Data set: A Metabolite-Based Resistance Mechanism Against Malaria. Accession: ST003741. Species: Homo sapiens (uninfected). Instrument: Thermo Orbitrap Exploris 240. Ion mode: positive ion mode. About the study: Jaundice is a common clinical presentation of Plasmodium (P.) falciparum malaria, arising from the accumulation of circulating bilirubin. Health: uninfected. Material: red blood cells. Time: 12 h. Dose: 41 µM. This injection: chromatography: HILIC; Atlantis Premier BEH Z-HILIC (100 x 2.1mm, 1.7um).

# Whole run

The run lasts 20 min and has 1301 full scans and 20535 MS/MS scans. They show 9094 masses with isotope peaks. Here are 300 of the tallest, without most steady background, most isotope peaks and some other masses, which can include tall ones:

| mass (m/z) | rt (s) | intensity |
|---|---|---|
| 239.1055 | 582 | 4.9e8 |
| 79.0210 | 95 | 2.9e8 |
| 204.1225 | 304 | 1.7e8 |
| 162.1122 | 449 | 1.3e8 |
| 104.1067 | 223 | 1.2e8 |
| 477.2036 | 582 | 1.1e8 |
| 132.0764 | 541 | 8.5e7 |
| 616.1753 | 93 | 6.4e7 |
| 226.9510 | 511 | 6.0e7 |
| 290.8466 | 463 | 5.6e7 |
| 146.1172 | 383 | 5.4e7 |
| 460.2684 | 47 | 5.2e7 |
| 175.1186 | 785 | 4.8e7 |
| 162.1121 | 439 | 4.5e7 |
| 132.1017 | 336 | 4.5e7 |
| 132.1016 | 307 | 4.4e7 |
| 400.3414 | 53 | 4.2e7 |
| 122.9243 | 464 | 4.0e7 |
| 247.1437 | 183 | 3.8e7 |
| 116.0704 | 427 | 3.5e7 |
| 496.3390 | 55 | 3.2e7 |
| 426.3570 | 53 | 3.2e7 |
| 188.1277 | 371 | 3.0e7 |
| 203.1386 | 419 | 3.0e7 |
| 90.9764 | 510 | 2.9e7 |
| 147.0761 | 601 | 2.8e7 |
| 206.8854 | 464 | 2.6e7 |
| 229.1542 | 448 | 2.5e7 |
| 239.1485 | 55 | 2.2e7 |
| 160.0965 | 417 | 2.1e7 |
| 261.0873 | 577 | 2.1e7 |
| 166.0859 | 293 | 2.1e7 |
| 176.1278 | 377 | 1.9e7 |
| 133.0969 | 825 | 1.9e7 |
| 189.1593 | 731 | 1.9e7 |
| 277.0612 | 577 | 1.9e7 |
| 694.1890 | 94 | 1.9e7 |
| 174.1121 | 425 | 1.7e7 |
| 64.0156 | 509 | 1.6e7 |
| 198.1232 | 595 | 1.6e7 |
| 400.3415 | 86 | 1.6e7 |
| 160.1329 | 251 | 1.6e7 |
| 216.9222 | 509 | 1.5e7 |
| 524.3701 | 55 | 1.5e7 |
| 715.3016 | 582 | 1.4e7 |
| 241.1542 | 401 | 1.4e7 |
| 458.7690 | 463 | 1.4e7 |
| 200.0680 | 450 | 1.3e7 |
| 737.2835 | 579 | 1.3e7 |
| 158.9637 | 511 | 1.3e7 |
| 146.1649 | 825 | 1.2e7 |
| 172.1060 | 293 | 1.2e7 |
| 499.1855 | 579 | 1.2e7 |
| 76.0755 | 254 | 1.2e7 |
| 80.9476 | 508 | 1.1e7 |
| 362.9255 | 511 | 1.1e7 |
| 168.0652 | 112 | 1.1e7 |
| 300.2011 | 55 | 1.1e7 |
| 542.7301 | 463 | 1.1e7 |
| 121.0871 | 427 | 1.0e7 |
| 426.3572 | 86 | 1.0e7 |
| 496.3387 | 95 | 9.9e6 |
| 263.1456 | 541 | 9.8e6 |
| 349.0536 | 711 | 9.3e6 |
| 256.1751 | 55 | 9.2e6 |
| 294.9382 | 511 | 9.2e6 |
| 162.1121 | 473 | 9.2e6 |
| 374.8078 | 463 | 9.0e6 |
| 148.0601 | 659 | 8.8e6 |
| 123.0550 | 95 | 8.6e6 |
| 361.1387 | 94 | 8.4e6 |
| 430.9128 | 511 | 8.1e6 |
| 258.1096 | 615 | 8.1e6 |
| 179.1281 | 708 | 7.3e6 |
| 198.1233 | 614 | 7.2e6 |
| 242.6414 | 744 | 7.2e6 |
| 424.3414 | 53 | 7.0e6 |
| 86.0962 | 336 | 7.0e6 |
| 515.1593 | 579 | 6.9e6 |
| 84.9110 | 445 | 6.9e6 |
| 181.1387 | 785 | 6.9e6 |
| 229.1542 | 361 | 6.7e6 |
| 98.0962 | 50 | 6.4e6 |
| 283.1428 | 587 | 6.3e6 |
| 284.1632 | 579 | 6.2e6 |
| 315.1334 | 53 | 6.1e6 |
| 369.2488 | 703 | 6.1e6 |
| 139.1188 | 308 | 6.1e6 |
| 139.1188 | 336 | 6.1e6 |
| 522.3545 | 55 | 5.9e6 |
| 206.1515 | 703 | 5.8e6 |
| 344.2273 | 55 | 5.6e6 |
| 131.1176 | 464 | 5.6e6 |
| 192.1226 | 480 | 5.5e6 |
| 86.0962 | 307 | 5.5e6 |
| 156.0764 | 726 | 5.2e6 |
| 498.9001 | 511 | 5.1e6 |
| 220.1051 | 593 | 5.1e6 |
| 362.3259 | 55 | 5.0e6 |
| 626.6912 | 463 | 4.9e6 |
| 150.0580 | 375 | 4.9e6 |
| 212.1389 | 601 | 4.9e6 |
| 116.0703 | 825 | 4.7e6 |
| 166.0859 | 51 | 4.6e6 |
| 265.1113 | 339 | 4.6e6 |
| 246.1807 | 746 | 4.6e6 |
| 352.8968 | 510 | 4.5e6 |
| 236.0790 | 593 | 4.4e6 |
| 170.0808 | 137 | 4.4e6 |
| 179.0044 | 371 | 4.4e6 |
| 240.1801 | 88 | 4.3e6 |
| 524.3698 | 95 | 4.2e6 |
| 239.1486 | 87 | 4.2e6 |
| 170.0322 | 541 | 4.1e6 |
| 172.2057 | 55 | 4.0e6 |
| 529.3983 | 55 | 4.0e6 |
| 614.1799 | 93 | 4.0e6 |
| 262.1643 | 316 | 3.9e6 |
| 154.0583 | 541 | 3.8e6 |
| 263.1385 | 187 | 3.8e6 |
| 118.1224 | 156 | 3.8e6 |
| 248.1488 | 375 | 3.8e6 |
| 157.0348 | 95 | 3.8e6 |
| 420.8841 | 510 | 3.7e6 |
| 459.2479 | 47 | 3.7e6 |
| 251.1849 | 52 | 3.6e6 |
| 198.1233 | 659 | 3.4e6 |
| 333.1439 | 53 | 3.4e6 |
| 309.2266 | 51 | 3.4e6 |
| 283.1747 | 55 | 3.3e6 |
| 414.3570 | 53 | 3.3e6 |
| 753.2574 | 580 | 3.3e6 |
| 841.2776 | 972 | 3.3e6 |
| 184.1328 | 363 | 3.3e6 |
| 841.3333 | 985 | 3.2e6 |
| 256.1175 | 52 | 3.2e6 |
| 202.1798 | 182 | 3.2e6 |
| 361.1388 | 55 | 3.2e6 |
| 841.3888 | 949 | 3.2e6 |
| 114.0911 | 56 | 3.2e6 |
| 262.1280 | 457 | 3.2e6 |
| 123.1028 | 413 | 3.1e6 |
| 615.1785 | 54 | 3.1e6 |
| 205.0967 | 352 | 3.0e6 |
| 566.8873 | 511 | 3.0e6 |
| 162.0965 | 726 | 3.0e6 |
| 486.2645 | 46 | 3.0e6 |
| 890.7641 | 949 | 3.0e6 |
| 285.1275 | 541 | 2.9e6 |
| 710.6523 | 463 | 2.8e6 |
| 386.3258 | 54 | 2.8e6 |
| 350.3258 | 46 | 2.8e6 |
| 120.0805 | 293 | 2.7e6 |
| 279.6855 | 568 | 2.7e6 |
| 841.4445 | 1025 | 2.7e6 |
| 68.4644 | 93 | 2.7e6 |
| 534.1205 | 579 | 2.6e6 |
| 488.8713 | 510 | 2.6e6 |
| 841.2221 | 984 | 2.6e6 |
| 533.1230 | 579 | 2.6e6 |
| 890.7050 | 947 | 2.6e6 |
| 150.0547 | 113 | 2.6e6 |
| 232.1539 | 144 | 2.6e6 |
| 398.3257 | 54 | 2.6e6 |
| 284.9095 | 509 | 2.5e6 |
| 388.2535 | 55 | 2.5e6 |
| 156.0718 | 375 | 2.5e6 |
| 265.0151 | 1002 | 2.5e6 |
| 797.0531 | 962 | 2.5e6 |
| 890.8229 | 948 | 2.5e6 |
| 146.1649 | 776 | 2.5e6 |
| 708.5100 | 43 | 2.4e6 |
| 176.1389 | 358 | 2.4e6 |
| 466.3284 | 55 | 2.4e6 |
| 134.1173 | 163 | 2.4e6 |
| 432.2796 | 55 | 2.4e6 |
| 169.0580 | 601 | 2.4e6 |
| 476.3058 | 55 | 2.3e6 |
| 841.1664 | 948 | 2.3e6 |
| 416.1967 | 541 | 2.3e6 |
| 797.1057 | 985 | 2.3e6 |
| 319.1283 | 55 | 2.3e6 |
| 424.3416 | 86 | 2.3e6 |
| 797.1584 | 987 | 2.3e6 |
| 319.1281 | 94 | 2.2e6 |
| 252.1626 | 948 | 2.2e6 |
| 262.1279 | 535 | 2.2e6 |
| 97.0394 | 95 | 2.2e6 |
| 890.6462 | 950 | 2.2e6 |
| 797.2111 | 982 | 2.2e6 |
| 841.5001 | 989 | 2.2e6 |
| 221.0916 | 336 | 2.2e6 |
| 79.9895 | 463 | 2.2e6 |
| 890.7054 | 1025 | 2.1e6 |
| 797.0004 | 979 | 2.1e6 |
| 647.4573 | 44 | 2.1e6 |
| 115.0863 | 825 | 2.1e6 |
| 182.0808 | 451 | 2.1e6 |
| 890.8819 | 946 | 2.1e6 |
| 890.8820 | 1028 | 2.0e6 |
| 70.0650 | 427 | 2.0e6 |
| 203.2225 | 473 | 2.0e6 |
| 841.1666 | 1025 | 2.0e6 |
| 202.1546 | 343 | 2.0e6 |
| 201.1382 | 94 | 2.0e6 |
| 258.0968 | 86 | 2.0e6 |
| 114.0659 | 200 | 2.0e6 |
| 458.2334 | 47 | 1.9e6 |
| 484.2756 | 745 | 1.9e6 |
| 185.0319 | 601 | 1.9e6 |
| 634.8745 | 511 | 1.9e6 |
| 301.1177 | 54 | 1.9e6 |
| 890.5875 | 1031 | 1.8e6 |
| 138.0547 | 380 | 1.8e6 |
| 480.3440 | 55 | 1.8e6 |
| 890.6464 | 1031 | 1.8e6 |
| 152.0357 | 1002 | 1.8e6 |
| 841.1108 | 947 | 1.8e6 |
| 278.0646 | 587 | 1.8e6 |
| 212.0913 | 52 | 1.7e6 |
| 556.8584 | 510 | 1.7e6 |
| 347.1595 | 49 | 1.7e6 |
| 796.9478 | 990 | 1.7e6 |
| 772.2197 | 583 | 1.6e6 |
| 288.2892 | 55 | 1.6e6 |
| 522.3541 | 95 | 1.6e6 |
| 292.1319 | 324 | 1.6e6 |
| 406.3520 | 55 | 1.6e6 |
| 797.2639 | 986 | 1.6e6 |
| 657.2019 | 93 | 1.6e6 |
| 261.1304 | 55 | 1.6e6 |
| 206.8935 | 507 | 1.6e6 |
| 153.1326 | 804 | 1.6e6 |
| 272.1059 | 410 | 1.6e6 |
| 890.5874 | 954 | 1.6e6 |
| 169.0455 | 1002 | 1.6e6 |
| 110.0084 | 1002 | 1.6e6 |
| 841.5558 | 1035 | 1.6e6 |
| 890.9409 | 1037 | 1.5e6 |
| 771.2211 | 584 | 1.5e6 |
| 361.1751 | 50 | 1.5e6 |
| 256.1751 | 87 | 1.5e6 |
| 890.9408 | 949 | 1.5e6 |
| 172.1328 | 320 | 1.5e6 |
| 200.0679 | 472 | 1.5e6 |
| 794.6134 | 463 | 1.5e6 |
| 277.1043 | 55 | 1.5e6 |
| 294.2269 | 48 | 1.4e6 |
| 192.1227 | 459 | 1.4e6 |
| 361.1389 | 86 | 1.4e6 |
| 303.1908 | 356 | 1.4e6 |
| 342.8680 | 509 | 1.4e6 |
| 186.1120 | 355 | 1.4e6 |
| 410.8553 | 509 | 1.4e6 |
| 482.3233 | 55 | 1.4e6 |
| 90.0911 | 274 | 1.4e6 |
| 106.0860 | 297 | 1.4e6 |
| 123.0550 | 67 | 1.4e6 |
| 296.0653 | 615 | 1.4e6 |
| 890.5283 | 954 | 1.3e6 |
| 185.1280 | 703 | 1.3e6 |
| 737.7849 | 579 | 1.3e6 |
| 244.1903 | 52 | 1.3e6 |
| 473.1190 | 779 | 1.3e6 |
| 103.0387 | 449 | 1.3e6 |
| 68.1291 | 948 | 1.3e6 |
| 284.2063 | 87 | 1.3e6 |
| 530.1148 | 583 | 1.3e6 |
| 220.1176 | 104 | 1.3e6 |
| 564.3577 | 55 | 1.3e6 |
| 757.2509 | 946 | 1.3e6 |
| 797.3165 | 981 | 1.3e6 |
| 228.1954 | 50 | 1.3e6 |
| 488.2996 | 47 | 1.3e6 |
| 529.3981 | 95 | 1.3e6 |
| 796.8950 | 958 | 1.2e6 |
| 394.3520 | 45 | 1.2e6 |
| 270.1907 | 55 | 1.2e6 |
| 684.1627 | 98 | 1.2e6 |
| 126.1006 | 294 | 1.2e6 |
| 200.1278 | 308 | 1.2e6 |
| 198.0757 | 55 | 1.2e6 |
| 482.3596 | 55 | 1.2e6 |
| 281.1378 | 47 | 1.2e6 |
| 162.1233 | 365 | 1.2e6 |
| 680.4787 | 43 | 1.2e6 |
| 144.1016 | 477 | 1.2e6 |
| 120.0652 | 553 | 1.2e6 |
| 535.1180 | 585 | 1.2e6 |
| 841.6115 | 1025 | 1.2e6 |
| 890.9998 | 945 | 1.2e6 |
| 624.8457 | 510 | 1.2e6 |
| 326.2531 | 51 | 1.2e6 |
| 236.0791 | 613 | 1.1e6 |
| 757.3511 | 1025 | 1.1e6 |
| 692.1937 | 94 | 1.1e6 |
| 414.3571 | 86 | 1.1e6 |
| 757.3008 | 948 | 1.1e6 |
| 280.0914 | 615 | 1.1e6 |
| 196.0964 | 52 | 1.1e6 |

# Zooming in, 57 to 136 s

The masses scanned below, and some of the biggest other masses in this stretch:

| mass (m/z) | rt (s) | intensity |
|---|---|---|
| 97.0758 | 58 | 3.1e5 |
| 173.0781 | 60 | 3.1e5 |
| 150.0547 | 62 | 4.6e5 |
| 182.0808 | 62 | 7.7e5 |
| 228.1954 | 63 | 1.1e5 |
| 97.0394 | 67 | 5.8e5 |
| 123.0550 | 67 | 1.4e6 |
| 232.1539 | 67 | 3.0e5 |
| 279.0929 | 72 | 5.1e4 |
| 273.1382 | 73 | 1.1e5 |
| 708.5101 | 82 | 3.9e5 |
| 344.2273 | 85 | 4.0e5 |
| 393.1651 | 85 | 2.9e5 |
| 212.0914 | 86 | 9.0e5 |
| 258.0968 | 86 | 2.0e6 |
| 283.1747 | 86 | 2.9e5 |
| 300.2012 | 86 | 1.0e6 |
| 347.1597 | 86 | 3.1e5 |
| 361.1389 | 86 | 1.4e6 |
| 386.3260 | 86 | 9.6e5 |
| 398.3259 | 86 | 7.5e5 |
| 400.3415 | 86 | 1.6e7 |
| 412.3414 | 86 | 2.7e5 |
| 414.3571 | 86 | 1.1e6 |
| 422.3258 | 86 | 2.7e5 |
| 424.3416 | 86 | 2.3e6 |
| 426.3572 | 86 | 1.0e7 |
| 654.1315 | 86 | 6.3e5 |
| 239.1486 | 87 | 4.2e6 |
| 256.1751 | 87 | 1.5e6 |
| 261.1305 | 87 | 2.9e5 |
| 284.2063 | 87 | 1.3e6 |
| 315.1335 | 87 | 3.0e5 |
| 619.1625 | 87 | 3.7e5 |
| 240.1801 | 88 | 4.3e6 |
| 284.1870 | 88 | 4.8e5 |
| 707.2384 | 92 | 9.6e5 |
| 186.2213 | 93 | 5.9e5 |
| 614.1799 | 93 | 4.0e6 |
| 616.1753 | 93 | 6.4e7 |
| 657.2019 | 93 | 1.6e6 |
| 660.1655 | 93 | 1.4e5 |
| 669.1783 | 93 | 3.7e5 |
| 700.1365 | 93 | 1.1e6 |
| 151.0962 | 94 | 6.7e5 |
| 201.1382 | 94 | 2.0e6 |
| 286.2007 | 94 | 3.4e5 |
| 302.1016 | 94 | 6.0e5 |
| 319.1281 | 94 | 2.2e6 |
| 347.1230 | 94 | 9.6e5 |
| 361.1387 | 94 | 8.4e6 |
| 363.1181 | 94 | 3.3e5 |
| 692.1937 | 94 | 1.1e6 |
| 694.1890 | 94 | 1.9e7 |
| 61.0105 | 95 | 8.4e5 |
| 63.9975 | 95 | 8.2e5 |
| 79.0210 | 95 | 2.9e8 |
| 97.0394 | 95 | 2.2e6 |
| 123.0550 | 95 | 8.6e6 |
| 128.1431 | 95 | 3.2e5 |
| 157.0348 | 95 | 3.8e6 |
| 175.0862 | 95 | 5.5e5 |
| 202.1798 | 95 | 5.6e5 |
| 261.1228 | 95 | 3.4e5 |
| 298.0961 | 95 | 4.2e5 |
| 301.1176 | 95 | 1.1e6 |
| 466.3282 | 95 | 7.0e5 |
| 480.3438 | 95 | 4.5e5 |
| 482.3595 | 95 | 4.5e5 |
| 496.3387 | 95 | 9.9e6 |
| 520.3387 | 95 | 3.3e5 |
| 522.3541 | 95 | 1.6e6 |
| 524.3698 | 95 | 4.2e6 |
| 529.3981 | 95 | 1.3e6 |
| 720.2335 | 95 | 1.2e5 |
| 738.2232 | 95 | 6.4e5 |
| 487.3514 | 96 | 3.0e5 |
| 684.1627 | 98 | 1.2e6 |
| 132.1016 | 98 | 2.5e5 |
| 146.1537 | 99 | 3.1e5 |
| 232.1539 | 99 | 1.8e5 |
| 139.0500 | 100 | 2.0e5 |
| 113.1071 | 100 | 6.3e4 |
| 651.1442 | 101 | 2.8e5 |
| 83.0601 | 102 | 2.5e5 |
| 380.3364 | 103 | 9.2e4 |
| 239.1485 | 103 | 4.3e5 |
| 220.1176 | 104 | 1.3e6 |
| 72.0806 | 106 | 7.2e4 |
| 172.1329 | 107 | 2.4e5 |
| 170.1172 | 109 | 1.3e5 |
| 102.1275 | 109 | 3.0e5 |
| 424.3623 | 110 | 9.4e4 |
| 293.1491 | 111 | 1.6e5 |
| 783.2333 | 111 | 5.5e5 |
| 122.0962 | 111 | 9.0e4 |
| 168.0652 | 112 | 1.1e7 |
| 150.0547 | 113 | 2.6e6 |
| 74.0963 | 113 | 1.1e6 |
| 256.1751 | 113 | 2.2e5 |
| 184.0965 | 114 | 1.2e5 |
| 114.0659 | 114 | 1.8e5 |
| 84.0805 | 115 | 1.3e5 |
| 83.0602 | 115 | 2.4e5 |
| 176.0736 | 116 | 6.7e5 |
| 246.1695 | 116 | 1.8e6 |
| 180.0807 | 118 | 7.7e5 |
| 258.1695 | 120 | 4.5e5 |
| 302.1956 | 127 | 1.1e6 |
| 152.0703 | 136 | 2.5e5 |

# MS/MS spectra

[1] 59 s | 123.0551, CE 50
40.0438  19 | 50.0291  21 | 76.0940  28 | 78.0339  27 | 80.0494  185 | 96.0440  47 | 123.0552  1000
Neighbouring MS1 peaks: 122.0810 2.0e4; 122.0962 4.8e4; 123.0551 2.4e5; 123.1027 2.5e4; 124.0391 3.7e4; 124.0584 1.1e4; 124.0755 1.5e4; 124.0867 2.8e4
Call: [M+H]+ of C6H6N2O; probably Nicotinamide, NC(=O)c1cccnc1 or a near isomer. Estimated probability 0.71. Likely class: Pyridines and derivatives.
Ranked candidates for C6H6N2O [M+H]+:
  Nicotinamide, NC(=O)c1cccnc1 0.44
  not listed 0.56
Peaks:
  m/z 78.0339 C5H4N+
  m/z 80.0494 C5H6N+
  m/z 96.0440 C5H6NO+
  m/z 123.0552 C6H7N2O+ (precursor)

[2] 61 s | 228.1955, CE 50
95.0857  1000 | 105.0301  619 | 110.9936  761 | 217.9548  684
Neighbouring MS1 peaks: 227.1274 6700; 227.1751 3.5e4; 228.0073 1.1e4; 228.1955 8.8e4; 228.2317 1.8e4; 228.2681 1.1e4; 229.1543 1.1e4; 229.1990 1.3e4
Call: The ion is C13H26NO2+. Some main peaks are unassigned, so the spectrum may be mixed.

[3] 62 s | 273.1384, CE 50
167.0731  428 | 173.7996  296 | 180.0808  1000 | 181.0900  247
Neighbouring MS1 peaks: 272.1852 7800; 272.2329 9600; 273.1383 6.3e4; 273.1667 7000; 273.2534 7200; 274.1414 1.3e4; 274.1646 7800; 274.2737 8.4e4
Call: Best ion formula, uncertain: C19H17N2+. This scan alone may not settle the call. Estimated probability 0.81.
Ranked candidates for C19H16N2 [M+H]+:
  N,N'-diphenylbenzenecarboximidamide, c1ccc(N=C(Nc2ccccc2)c2ccccc2)cc1 0.20
  N-(benzhydrylideneamino)aniline, c1ccc(NN=C(c2ccccc2)c2ccccc2)cc1 0.03
  not listed 0.77
Peaks:
  m/z 167.0731 C12H9N+•
  m/z 180.0808 C13H10N+

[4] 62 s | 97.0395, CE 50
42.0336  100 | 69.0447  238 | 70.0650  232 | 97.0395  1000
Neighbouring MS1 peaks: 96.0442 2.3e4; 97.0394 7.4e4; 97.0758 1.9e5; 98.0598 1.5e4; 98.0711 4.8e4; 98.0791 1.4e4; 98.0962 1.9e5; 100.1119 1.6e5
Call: C4H5N2O+; most likely C4H4N2O as [M+H]+. No structure assigned. Estimated probability 0.77. The spectrum may be mixed.
Ranked candidates for C4H4N2O [M+H]+:
  Pyrimidone, Oc1ncccn1 0.11
  not listed 0.89
Peaks:
  m/z 42.0336 C2H4N+
  m/z 69.0447 C3H5N2+
  m/z 97.0395 C4H5N2O+ (precursor)

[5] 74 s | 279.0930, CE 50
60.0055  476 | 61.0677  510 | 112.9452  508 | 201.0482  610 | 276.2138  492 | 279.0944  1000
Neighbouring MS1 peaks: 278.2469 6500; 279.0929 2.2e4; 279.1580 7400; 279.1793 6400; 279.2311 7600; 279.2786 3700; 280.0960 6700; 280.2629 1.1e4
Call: Best ion formula, uncertain: C18H16OP+. Some main peaks are unassigned, so the spectrum may be mixed. The spectrum may be mixed.

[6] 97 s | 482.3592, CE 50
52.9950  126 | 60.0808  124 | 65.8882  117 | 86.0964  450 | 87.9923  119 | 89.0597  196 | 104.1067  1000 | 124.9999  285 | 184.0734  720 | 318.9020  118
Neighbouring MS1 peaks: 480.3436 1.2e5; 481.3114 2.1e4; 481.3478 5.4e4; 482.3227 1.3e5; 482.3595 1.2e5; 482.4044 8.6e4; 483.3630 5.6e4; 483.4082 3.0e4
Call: C24H52NO6P, [M+H]+: LPC O-16:0 or an isomer (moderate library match).
Peaks:
  m/z 60.0808 C3H10N+
  m/z 86.0964 C5H12N+
  m/z 104.1067 C5H14NO+
  m/z 124.9999 C2H6O4P+
  m/z 184.0734 C5H15NO4P+

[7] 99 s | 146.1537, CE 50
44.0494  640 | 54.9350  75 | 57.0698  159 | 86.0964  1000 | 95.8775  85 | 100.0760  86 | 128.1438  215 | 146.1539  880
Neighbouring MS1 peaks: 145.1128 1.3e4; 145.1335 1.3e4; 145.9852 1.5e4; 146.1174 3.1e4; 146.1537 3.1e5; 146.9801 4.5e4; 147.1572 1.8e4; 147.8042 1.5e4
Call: C8H20NO+; most likely C8H19NO as [M+H]+. No structure assigned. Estimated probability 0.98.
Ranked candidates for C8H19NO [M+H]+:
  N,N-dibutylhydroxylamine, CCCCN(O)CCCC 0.07
  4-(butylamino)butan-2-ol, CCCCNCCC(C)O 0.06
  not listed 0.87
Peaks:
  m/z 44.0494 C2H6N+
  m/z 57.0698 C4H9+
  m/z 86.0964 C5H12N+
  m/z 128.1438 C8H18N+
  m/z 146.1539 C8H20NO+ (precursor)

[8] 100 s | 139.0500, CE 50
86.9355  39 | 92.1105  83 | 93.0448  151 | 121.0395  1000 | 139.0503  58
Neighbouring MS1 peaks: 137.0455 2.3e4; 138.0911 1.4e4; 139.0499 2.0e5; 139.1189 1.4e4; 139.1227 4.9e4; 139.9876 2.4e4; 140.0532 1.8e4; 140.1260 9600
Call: C6H7N2O2+; most likely C6H6N2O2 as [M+H]+. No structure assigned. Estimated probability 0.92.
Ranked candidates for C6H6N2O2 [M+H]+:
  Urocanic acid, O=C(O)C=Cc1cnc[nH]1 0.43
  2-aminonicotinic acid, Nc1ncccc1C(=O)O 0.05
  Nicoxamat, O=C(NO)c1cccnc1 0.04
  not listed 0.48
Peaks:
  m/z 93.0448 C5H5N2+
  m/z 121.0395 C6H5N2O+
  m/z 139.0503 C6H7N2O2+ (precursor)

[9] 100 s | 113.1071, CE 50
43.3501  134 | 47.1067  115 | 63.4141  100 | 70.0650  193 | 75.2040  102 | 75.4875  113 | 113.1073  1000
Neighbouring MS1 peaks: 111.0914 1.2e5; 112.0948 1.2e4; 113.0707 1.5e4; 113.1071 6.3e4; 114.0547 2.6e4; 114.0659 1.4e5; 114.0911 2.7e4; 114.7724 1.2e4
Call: The ion is C6H13N2+. This scan alone may not settle the call.

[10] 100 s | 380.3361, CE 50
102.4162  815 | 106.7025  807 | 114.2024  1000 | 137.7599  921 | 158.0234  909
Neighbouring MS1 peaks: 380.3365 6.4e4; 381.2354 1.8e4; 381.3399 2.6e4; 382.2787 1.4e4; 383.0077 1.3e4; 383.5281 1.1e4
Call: Best ion formula, uncertain: C20H46NO5+. This scan alone may not settle the call. Some main peaks are unassigned, so the spectrum may be mixed.

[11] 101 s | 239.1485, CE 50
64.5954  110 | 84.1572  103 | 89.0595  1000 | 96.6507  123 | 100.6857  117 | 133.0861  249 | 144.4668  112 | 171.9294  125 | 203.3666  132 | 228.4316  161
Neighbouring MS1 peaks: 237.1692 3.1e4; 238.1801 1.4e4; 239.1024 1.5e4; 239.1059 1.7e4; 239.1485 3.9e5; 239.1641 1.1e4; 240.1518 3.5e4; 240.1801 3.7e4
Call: C10H23O6+; most likely C10H22O6 as [M+H]+. No structure assigned. Estimated probability 0.72.
Ranked candidates for C10H22O6 [M+H]+:
  pentaethylene glycol, OCCOCCOCCOCCOCCO 0.46
  not listed 0.54
Peaks:
  m/z 89.0595 C4H9O2+
  m/z 133.0861 C6H13O3+

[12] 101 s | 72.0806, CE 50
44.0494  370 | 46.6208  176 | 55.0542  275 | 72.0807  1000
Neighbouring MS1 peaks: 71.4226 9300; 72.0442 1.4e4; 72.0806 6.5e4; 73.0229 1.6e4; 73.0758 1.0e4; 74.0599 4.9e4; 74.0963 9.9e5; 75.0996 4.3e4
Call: C4H10N+; most likely C4H9N as [M+H]+. No structure assigned. Estimated probability 0.88.
Ranked candidates for C4H9N [M+H]+:
  Pyrrolidine, C1CCNC1 0.34
  butan-1-imine, CCCC=N 0.03
  not listed 0.63
Peaks:
  m/z 44.0494 C2H6N+
  m/z 55.0542 C4H7+
  m/z 72.0807 C4H10N+ (precursor)

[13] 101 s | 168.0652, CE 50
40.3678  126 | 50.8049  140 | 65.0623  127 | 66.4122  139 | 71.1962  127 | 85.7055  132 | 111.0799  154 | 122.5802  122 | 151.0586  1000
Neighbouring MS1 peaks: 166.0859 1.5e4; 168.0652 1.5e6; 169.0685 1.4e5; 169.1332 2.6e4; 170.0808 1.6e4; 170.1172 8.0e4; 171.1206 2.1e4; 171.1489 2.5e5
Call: The ion is C8H10NO3+. Some main peaks are unassigned, so the spectrum may be mixed.

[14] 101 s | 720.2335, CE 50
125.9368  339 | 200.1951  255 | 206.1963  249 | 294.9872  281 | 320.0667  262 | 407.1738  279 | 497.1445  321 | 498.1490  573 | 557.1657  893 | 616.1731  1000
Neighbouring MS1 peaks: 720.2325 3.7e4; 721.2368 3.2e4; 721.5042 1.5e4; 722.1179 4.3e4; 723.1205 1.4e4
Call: Ranked ion formulas (unconfirmed): C38H39N3NaO8S+, score 0.16.

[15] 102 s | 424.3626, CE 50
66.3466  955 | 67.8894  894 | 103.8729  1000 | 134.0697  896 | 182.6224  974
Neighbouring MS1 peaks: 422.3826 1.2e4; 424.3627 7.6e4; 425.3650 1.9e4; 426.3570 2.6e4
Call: Best ion formula, uncertain: C22H50NO6+. This scan alone may not settle the call. Some main peaks are unassigned, so the spectrum may be mixed.

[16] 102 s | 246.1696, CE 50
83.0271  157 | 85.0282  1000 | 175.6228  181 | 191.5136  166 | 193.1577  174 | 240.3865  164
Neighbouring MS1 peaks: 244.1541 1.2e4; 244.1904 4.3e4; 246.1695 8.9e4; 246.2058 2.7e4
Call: The ion is C12H24NO4+. Estimated probability 0.96.
Peaks:
  m/z 85.0282 C4H5O2+

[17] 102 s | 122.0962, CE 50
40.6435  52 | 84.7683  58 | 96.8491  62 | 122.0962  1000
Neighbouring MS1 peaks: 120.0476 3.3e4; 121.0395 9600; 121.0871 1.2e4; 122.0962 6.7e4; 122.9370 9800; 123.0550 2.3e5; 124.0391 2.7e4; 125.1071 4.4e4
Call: The ion is C8H12N+. This scan alone may not settle the call.

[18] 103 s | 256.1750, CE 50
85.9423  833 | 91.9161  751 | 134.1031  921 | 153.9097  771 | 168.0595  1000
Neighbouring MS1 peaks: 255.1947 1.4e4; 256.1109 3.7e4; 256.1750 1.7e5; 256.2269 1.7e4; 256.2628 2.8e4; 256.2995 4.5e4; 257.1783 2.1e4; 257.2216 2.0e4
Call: The ion is C10H26NO6+. This ion alone may not settle the call. Some main peaks are unassigned, so the spectrum may be mixed.

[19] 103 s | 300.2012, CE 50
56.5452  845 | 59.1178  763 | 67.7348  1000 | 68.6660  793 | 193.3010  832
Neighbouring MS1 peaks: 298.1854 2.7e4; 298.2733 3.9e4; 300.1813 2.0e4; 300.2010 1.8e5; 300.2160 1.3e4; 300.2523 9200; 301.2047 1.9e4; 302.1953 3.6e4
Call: The ion is C12H30NO7+. This scan alone may not settle the call. Some main peaks are unassigned, so the spectrum may be mixed.

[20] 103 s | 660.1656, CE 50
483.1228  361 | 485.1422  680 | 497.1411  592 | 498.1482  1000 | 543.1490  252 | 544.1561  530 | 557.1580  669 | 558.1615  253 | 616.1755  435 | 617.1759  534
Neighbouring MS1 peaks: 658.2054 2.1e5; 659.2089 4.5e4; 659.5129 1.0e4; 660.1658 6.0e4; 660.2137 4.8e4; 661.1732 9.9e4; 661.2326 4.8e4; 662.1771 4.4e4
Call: Precursor loses CO2 to 616.1755.

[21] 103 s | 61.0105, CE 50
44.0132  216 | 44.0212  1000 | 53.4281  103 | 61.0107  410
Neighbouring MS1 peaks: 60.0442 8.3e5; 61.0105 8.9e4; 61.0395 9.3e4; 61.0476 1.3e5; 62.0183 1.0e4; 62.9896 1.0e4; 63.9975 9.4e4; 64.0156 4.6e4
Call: Best ion formula, uncertain: C2H5S+. This ion alone may not settle the call. The spectrum may be mixed.

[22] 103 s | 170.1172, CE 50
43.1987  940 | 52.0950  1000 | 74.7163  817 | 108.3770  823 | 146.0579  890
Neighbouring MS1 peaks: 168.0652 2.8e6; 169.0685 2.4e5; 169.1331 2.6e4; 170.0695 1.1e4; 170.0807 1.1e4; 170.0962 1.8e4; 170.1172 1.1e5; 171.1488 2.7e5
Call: The ion is C9H16NO2+. This scan alone may not settle the call. Some main peaks are unassigned, so the spectrum may be mixed.

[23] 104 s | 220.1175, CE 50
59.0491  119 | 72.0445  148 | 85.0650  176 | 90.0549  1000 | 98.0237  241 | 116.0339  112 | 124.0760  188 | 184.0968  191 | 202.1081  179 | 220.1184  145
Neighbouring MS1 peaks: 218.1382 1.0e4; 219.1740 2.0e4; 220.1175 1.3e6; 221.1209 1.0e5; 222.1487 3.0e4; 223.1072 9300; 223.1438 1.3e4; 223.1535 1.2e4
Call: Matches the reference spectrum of pantothenic acid. Formula C9H17NO5, ion [M+H]+, structure CC(C)(CO)C(O)C(=O)NCCC(=O)O.
Peaks:
  m/z 59.0491 C3H7O+
  m/z 72.0445 C3H6NO+
  m/z 85.0650 C5H9O+
  m/z 90.0549 C3H8NO2+
  m/z 98.0237 C4H4NO2+
  m/z 116.0339 C4H6NO3+ (*C(=O)NCCC(=O)O)
  m/z 124.0760 C7H10NO+
  m/z 184.0968 C9H14NO3+
  m/z 202.1081 C9H16NO4+
  m/z 220.1184 C9H18NO5+ (precursor)

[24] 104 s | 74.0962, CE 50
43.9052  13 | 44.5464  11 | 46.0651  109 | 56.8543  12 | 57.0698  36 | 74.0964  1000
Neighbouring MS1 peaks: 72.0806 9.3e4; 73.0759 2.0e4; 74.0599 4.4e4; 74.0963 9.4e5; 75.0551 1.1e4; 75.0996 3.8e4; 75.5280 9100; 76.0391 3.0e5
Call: The ion is C4H12N+. Possibly formed in the source. Estimated probability 1.00.
Peaks:
  m/z 46.0651 C2H8N+
  m/z 57.0698 C4H9+
  m/z 74.0964 C4H12N+ (precursor)

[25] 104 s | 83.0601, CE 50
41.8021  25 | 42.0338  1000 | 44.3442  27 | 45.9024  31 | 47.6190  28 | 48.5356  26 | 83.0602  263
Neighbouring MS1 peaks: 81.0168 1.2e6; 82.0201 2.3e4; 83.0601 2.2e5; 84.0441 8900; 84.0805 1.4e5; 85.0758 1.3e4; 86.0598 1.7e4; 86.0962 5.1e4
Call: The ion is C4H7N2+. This scan alone may not settle the call. Estimated probability 0.98.
Peaks:
  m/z 42.0338 C2H4N+
  m/z 83.0602 C4H7N2+ (precursor)

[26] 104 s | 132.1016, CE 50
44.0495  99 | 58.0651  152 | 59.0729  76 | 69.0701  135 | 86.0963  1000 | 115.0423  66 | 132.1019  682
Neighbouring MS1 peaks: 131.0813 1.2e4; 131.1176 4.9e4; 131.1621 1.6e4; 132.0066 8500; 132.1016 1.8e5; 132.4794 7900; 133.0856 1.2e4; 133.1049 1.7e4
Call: [M+H]+ of C6H13NO2; probably Leucine, CC(C)CC(N)C(=O)O or a near isomer. Estimated probability 0.80. Likely class: Carboxylic acids and derivatives.
Peaks:
  m/z 44.0495 C2H6N+
  m/z 58.0651 C3H8N+
  m/z 69.0701 C5H9+
  m/z 86.0963 C5H12N+
  m/z 132.1019 C6H14NO2+ (precursor)

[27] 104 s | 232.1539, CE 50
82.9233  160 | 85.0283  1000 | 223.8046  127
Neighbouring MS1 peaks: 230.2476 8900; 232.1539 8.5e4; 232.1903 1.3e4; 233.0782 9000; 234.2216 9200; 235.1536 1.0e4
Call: The ion is C11H22NO4+. Estimated probability 1.00.
Peaks:
  m/z 85.0283 C4H5O2+

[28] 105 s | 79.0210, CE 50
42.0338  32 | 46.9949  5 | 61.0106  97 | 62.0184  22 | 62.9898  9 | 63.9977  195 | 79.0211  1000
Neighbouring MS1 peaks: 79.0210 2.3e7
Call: Likely Dimethyl sulfoxide, C[S+](C)[O-] (C2H6OS, [M+H]+). Estimated probability 0.77.
Ranked candidates for C2H6OS [M+H]+:
  Dimethyl sulfoxide, C[S+](C)[O-] 0.77
  not listed 0.23
Peaks:
  m/z 61.0106 C2H5S+
  m/z 62.9898 CH3OS+
  m/z 79.0211 C2H7OS+ (precursor)

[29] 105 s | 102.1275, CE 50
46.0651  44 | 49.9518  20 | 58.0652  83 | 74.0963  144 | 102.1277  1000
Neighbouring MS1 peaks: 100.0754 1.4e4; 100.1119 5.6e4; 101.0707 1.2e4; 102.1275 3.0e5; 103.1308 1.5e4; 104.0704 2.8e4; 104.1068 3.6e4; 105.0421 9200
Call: [M+H]+ of C6H15N; a weak lead is Triethylamine, CCN(CC)CC or something close to it. Estimated probability 0.51.
Ranked candidates for C6H15N [M+H]+:
  Triethylamine, CCN(CC)CC 0.48
  not listed 0.52
Peaks:
  m/z 46.0651 C2H8N+
  m/z 58.0652 C3H8N+
  m/z 74.0963 C4H12N+
  m/z 102.1277 C6H16N+ (precursor)

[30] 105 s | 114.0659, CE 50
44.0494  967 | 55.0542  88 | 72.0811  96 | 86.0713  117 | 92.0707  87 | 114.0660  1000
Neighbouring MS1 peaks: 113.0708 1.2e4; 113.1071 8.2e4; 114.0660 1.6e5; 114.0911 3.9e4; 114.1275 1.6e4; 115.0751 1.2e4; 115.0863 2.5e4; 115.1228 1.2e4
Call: Likely Creatinine, CN1CC(=O)NC1=N (C4H7N3O, [M+H]+). Estimated probability 0.85.
Ranked candidates for C4H7N3O [M+H]+:
  Creatinine, CN1CC(=O)NC1=N 0.85
  not listed 0.15
Peaks:
  m/z 44.0494 C2H6N+
  m/z 86.0713 C3H8N3+
  m/z 114.0660 C4H8N3O+ (precursor)

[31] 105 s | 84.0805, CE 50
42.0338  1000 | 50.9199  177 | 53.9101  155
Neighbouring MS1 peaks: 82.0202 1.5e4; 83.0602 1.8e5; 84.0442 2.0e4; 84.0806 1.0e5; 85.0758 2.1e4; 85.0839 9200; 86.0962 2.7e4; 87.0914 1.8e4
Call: The ion is C5H10N+. Possibly formed in the source. Estimated probability 1.00.
Peaks:
  m/z 42.0338 C2H4N+

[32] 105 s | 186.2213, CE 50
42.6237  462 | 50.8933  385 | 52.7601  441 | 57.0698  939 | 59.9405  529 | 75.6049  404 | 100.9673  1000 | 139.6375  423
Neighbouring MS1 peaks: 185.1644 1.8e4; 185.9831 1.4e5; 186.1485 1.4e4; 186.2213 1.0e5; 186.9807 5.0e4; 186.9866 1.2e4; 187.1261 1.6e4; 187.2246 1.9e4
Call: The ion is C12H28N+. Some main peaks are unassigned, so the spectrum may be mixed. The spectrum may be mixed.

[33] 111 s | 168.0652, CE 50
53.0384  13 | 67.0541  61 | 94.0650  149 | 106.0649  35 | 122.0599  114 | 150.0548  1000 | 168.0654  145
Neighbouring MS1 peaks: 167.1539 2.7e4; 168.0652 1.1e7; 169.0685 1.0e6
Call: C8H10NO3+; most likely C8H9NO3 as [M+H]+. No structure assigned. Estimated probability 1.00.
Ranked candidates for C8H9NO3 [M+H]+:
  Pyridoxal, Cc1ncc(CO)c(C=O)c1O 0.15
  not listed 0.85
Peaks:
  m/z 67.0541 C5H7+
  m/z 94.0650 C6H8N+
  m/z 122.0599 C7H8NO+
  m/z 150.0548 C8H8NO2+
  m/z 168.0654 C8H10NO3+ (precursor)

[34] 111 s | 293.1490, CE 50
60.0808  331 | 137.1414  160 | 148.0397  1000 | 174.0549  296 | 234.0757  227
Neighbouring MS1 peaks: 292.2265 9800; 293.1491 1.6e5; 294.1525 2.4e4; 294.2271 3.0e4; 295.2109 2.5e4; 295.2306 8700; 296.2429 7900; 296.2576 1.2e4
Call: The ion is C15H21N2O4+. Estimated probability 0.98.
Peaks:
  m/z 60.0808 C3H10N+
  m/z 148.0397 C8H6NO2+
  m/z 174.0549 C10H8NO2+
  m/z 234.0757 C12H12NO4+

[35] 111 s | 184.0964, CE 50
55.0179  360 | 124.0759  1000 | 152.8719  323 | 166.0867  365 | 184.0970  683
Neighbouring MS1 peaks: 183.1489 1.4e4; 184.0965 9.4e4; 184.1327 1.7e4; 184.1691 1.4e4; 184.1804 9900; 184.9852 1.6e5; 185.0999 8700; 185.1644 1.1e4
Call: The ion is C9H14NO3+. Estimated probability 1.00.
Peaks:
  m/z 55.0179 C3H3O+
  m/z 124.0759 C7H10NO+
  m/z 166.0867 C9H12NO2+
  m/z 184.0970 C9H14NO3+ (precursor)

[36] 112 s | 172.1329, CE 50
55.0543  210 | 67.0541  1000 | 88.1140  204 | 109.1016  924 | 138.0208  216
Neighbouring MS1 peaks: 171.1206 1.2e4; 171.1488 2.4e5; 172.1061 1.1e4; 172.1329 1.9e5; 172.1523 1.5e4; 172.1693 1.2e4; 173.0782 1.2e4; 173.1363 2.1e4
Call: The ion is C9H18NO2+. Estimated probability 1.00.
Peaks:
  m/z 55.0543 C4H7+
  m/z 67.0541 C5H7+
  m/z 109.1016 C8H13+

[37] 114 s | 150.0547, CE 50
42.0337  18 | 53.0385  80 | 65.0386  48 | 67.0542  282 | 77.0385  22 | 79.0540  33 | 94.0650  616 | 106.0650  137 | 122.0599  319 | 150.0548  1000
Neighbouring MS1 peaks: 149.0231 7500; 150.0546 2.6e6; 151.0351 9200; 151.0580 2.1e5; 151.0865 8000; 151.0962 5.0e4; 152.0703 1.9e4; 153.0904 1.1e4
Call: Appears at about the same time as scan 33, and the two masses fit one molecule, C8H9NO3, as [M+H]+ there and [M+H-H2O]+ here. That would make the ion C8H8NO2+.
Peaks:
  m/z 53.0385 C4H5+
  m/z 65.0386 C5H5+
  m/z 67.0542 C5H7+
  m/z 79.0540 C6H7+
  m/z 94.0650 C6H8N+
  m/z 106.0650 C7H8N+
  m/z 122.0599 C7H8NO+
  m/z 150.0548 C8H8NO2+ (precursor)

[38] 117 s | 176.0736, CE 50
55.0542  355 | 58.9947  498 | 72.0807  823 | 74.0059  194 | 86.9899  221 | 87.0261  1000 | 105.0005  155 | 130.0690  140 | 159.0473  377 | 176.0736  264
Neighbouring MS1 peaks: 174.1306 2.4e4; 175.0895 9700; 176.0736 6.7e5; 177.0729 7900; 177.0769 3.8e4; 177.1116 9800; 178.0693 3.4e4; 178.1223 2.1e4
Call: The ion is C7H14NO2S+. Estimated probability 1.00.
Peaks:
  m/z 55.0542 C4H7+
  m/z 58.9947 C2H3S+
  m/z 72.0807 C4H10N+
  m/z 74.0059 C2H4NS+
  m/z 86.9899 C3H3OS+
  m/z 87.0261 C4H7S+
  m/z 105.0005 C3H5O2S+
  m/z 130.0690 C6H12NS+
  m/z 159.0473 C7H11O2S+
  m/z 176.0736 C7H14NO2S+ (precursor)

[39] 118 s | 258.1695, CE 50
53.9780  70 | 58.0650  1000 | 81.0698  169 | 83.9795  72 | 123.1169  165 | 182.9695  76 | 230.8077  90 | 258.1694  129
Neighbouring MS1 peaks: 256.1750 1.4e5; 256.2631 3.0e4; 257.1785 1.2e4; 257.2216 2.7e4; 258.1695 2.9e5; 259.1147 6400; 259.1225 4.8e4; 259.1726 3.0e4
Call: C13H24NO4+; most likely C13H23NO4 as [M+H]+. No structure assigned. Estimated probability 0.97.
Ranked candidates for C13H23NO4 [M+H]+:
  4-oxo-4-(2,2,6,6-tetramethylpiperidin-4-yl)oxybutanoic acid, CC1(C)CC(OC(=O)CCC(=O)O)CC(C)(C)N1 0.39
  COC(=O)CC(=O)OC1CC(C)(C)NC(C)(C)C1 0.07
  not listed 0.54
Peaks:
  m/z 58.0650 C3H8N+
  m/z 81.0698 C6H9+
  m/z 123.1169 C9H15+
  m/z 258.1694 C13H24NO4+ (precursor)

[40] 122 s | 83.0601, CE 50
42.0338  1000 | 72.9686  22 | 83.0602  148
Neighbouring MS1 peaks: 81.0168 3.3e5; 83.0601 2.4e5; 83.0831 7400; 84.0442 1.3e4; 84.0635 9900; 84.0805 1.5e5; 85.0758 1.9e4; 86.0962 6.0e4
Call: The ion is C4H7N2+. This scan alone may not settle the call. Estimated probability 0.98.
Peaks:
  m/z 42.0338 C2H4N+
  m/z 83.0602 C4H7N2+ (precursor)

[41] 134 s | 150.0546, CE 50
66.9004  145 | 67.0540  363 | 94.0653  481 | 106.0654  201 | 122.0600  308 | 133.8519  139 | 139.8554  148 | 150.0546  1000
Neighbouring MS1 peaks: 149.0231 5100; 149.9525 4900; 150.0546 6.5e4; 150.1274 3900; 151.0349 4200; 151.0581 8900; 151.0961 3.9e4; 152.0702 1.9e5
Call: This mass peaks at the same time as that of scan 33, and together they fit one molecule, C8H9NO3, as [M+H]+ there and [M+H-H2O]+ here. That would make the ion C8H8NO2+.
Peaks:
  m/z 67.0540 C5H7+
  m/z 94.0653 C6H8N+
  m/z 106.0654 C7H8N+
  m/z 122.0600 C7H8NO+
  m/z 150.0546 C8H8NO2+ (precursor)

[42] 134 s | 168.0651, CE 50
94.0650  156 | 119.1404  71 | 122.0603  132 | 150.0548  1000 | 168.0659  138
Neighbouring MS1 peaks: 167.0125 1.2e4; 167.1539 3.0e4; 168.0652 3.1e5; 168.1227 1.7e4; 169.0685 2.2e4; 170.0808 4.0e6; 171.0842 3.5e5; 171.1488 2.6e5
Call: C8H10NO3+; most likely C8H9NO3 as [M+H]+. No structure assigned. Estimated probability 1.00. Likely class: Pyridines and derivatives.
Ranked candidates for C8H9NO3 [M+H]+:
  Pyridoxal, Cc1ncc(CO)c(C=O)c1O 0.15
  not listed 0.85
Peaks:
  m/z 94.0650 C6H8N+
  m/z 122.0603 C7H8NO+
  m/z 150.0548 C8H8NO2+
  m/z 168.0659 C8H10NO3+ (precursor)

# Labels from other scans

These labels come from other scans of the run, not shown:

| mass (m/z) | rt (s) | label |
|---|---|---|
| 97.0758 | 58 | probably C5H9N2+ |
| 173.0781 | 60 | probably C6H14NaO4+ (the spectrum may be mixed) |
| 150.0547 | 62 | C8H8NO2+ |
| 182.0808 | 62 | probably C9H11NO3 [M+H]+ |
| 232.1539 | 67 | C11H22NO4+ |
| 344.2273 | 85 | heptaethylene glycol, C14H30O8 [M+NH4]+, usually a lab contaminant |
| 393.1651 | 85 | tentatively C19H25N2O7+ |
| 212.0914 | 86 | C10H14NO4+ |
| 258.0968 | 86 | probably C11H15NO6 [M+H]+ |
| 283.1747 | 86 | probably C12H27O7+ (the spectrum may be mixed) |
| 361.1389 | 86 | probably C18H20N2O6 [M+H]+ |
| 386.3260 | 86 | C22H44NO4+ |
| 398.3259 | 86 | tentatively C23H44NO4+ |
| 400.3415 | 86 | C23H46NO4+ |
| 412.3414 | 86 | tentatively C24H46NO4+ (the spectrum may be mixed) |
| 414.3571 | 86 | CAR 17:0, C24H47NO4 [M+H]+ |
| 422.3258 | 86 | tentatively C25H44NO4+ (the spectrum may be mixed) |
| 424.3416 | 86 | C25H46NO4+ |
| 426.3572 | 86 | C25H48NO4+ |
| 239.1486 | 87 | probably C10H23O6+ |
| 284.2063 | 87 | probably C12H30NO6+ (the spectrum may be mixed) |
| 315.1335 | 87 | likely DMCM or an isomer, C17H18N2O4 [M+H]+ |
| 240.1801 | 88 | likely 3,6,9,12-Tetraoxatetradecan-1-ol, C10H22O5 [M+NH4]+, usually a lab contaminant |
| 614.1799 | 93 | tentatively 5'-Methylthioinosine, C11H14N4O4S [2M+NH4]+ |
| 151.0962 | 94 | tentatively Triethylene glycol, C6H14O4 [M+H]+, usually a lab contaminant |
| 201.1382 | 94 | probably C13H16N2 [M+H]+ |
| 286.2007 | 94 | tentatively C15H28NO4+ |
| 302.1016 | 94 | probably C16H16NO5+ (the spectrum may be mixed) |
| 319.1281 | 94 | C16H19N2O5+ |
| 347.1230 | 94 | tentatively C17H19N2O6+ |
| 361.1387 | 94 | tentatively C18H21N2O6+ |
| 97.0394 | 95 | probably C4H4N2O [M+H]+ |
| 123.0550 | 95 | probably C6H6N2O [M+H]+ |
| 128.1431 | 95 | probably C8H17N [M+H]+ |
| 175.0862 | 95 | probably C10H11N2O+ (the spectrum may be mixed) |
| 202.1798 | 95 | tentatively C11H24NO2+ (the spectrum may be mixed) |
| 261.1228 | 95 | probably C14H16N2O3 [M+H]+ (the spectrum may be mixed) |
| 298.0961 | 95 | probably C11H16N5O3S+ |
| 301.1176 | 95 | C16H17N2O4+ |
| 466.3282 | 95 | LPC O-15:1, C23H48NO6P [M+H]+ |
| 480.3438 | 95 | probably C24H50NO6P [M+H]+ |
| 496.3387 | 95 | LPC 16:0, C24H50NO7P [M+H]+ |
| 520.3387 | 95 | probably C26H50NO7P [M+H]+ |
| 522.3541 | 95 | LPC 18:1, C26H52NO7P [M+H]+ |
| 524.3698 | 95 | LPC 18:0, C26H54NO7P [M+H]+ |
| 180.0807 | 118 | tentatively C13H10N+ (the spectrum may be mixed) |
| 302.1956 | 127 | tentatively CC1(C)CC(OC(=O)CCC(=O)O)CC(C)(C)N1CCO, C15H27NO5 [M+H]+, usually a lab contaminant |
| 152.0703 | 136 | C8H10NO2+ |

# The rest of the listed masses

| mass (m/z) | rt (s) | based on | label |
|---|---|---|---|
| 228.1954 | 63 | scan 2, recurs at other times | probably C13H26NO2+ (the spectrum may be mixed) (perhaps background, or a peak's tail) |
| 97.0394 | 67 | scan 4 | probably C4H4N2O [M+H]+ (the spectrum may be mixed) |
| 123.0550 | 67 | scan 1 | likely Nicotinamide or an isomer, C6H6N2O [M+H]+ |
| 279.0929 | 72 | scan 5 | tentatively C18H16OP+ (the spectrum may be mixed) |
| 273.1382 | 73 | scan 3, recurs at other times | tentatively C19H17N2+ (perhaps background, or a peak's tail) |
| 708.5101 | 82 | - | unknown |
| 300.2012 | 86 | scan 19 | probably C12H30NO7+ (the spectrum may be mixed), in a PEG-type series, so probably a contaminant |
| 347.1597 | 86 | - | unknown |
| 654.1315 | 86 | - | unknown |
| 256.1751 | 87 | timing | probably [M+NH4]+ of the molecule that gives 239.1486 (C10H22O6) |
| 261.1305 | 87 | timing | probably [M+Na]+ of the molecule that gives 239.1486 (C10H22O6) |
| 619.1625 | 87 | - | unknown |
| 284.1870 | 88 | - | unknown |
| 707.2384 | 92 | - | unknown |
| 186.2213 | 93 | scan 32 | probably C12H28N+ (the spectrum may be mixed) |
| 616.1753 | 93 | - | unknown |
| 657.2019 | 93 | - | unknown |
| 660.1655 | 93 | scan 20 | unknown |
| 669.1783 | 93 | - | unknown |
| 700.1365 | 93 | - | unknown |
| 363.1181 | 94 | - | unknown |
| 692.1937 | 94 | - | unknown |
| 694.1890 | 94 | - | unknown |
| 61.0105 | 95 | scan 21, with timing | C2H5S+, probably an in-source fragment of the molecule that gives 79.0210 (likely Dimethyl sulfoxide), usually a lab contaminant |
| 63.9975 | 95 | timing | probably an in-source fragment of the molecule that gives 79.0210 (likely Dimethyl sulfoxide), usually a lab contaminant |
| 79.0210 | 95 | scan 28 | likely Dimethyl sulfoxide, C2H6OS [M+H]+, usually a lab contaminant |
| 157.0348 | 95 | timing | probably [2M+H]+ of the molecule that gives 79.0210 (likely Dimethyl sulfoxide), usually a lab contaminant |
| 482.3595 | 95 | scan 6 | tentatively LPC O-16:0 or an isomer, C24H52NO6P [M+H]+ |
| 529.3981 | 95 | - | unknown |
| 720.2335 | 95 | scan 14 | unknown |
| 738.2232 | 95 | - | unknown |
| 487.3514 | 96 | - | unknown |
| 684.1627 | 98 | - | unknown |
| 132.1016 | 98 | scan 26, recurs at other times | likely Leucine or an isomer, C6H13NO2 [M+H]+ (perhaps background, or a peak's tail) |
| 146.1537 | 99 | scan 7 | probably C8H19NO [M+H]+ |
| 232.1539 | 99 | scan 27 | C11H22NO4+ |
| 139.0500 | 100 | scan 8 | probably C6H6N2O2 [M+H]+ |
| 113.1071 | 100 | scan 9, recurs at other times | probably C6H13N2+ (perhaps background, or a peak's tail) |
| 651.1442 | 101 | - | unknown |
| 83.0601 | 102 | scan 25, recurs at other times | probably C4H7N2+ (perhaps background, or a peak's tail) |
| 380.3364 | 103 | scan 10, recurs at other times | tentatively C20H46NO5+ (the spectrum may be mixed) (perhaps background, or a peak's tail) |
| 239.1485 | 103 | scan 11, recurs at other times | probably C10H22O6 [M+H]+ (perhaps background, or a peak's tail) |
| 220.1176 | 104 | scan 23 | putatively pantothenic acid, C9H17NO5 [M+H]+ |
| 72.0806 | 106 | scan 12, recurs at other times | probably C4H9N [M+H]+ (perhaps background, or a peak's tail) |
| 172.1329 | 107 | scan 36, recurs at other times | C9H18NO2+ (perhaps background, or a peak's tail) |
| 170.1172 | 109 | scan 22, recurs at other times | probably C9H16NO2+ (the spectrum may be mixed) (perhaps background, or a peak's tail) |
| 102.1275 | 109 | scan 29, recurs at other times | tentatively Triethylamine or an isomer, C6H15N [M+H]+, usually a lab contaminant (perhaps background, or a peak's tail) |
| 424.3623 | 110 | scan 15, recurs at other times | tentatively C22H50NO6+ (the spectrum may be mixed) (perhaps background, or a peak's tail) |
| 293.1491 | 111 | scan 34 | C15H21N2O4+ |
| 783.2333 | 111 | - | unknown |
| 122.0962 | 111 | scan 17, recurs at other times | probably C8H12N+ (perhaps background, or a peak's tail) |
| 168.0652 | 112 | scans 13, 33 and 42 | probably C8H9NO3 [M+H]+ |
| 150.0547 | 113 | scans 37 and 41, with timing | probably [M+H-H2O]+ of the molecule that gives 168.0652 (C8H9NO3) |
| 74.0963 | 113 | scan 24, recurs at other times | C4H12N+ (perhaps background, or a peak's tail) |
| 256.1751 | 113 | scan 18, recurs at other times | probably C10H26NO6+ (the spectrum may be mixed) (perhaps background, or a peak's tail) |
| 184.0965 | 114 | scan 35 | C9H14NO3+ |
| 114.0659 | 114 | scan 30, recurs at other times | likely Creatinine, C4H7N3O [M+H]+ (perhaps background, or a peak's tail) |
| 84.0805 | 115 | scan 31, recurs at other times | C5H10N+ (perhaps background, or a peak's tail) |
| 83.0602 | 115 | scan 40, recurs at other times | probably C4H7N2+ (perhaps background, or a peak's tail) |
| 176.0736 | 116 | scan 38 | C7H14NO2S+ |
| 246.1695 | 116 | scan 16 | C12H24NO4+ |
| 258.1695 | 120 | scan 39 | probably C13H23NO4 [M+H]+ |

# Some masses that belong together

- At 87 s, 3 masses probably come from one molecule, C10H22O6: 239.1486 [M+H]+, 261.1305 [M+Na]+ and 256.1751 [M+NH4]+.
- At 95 s, 4 masses probably come from one molecule, likely Dimethyl sulfoxide (C2H6OS), usually a lab contaminant: 79.0210 [M+H]+, 157.0348 [2M+H]+, 61.0105 fragment and 63.9975 fragment.
- At 112 s, 2 masses probably come from one molecule, C8H9NO3: 168.0652 [M+H]+ and 150.0547 [M+H-H2O]+.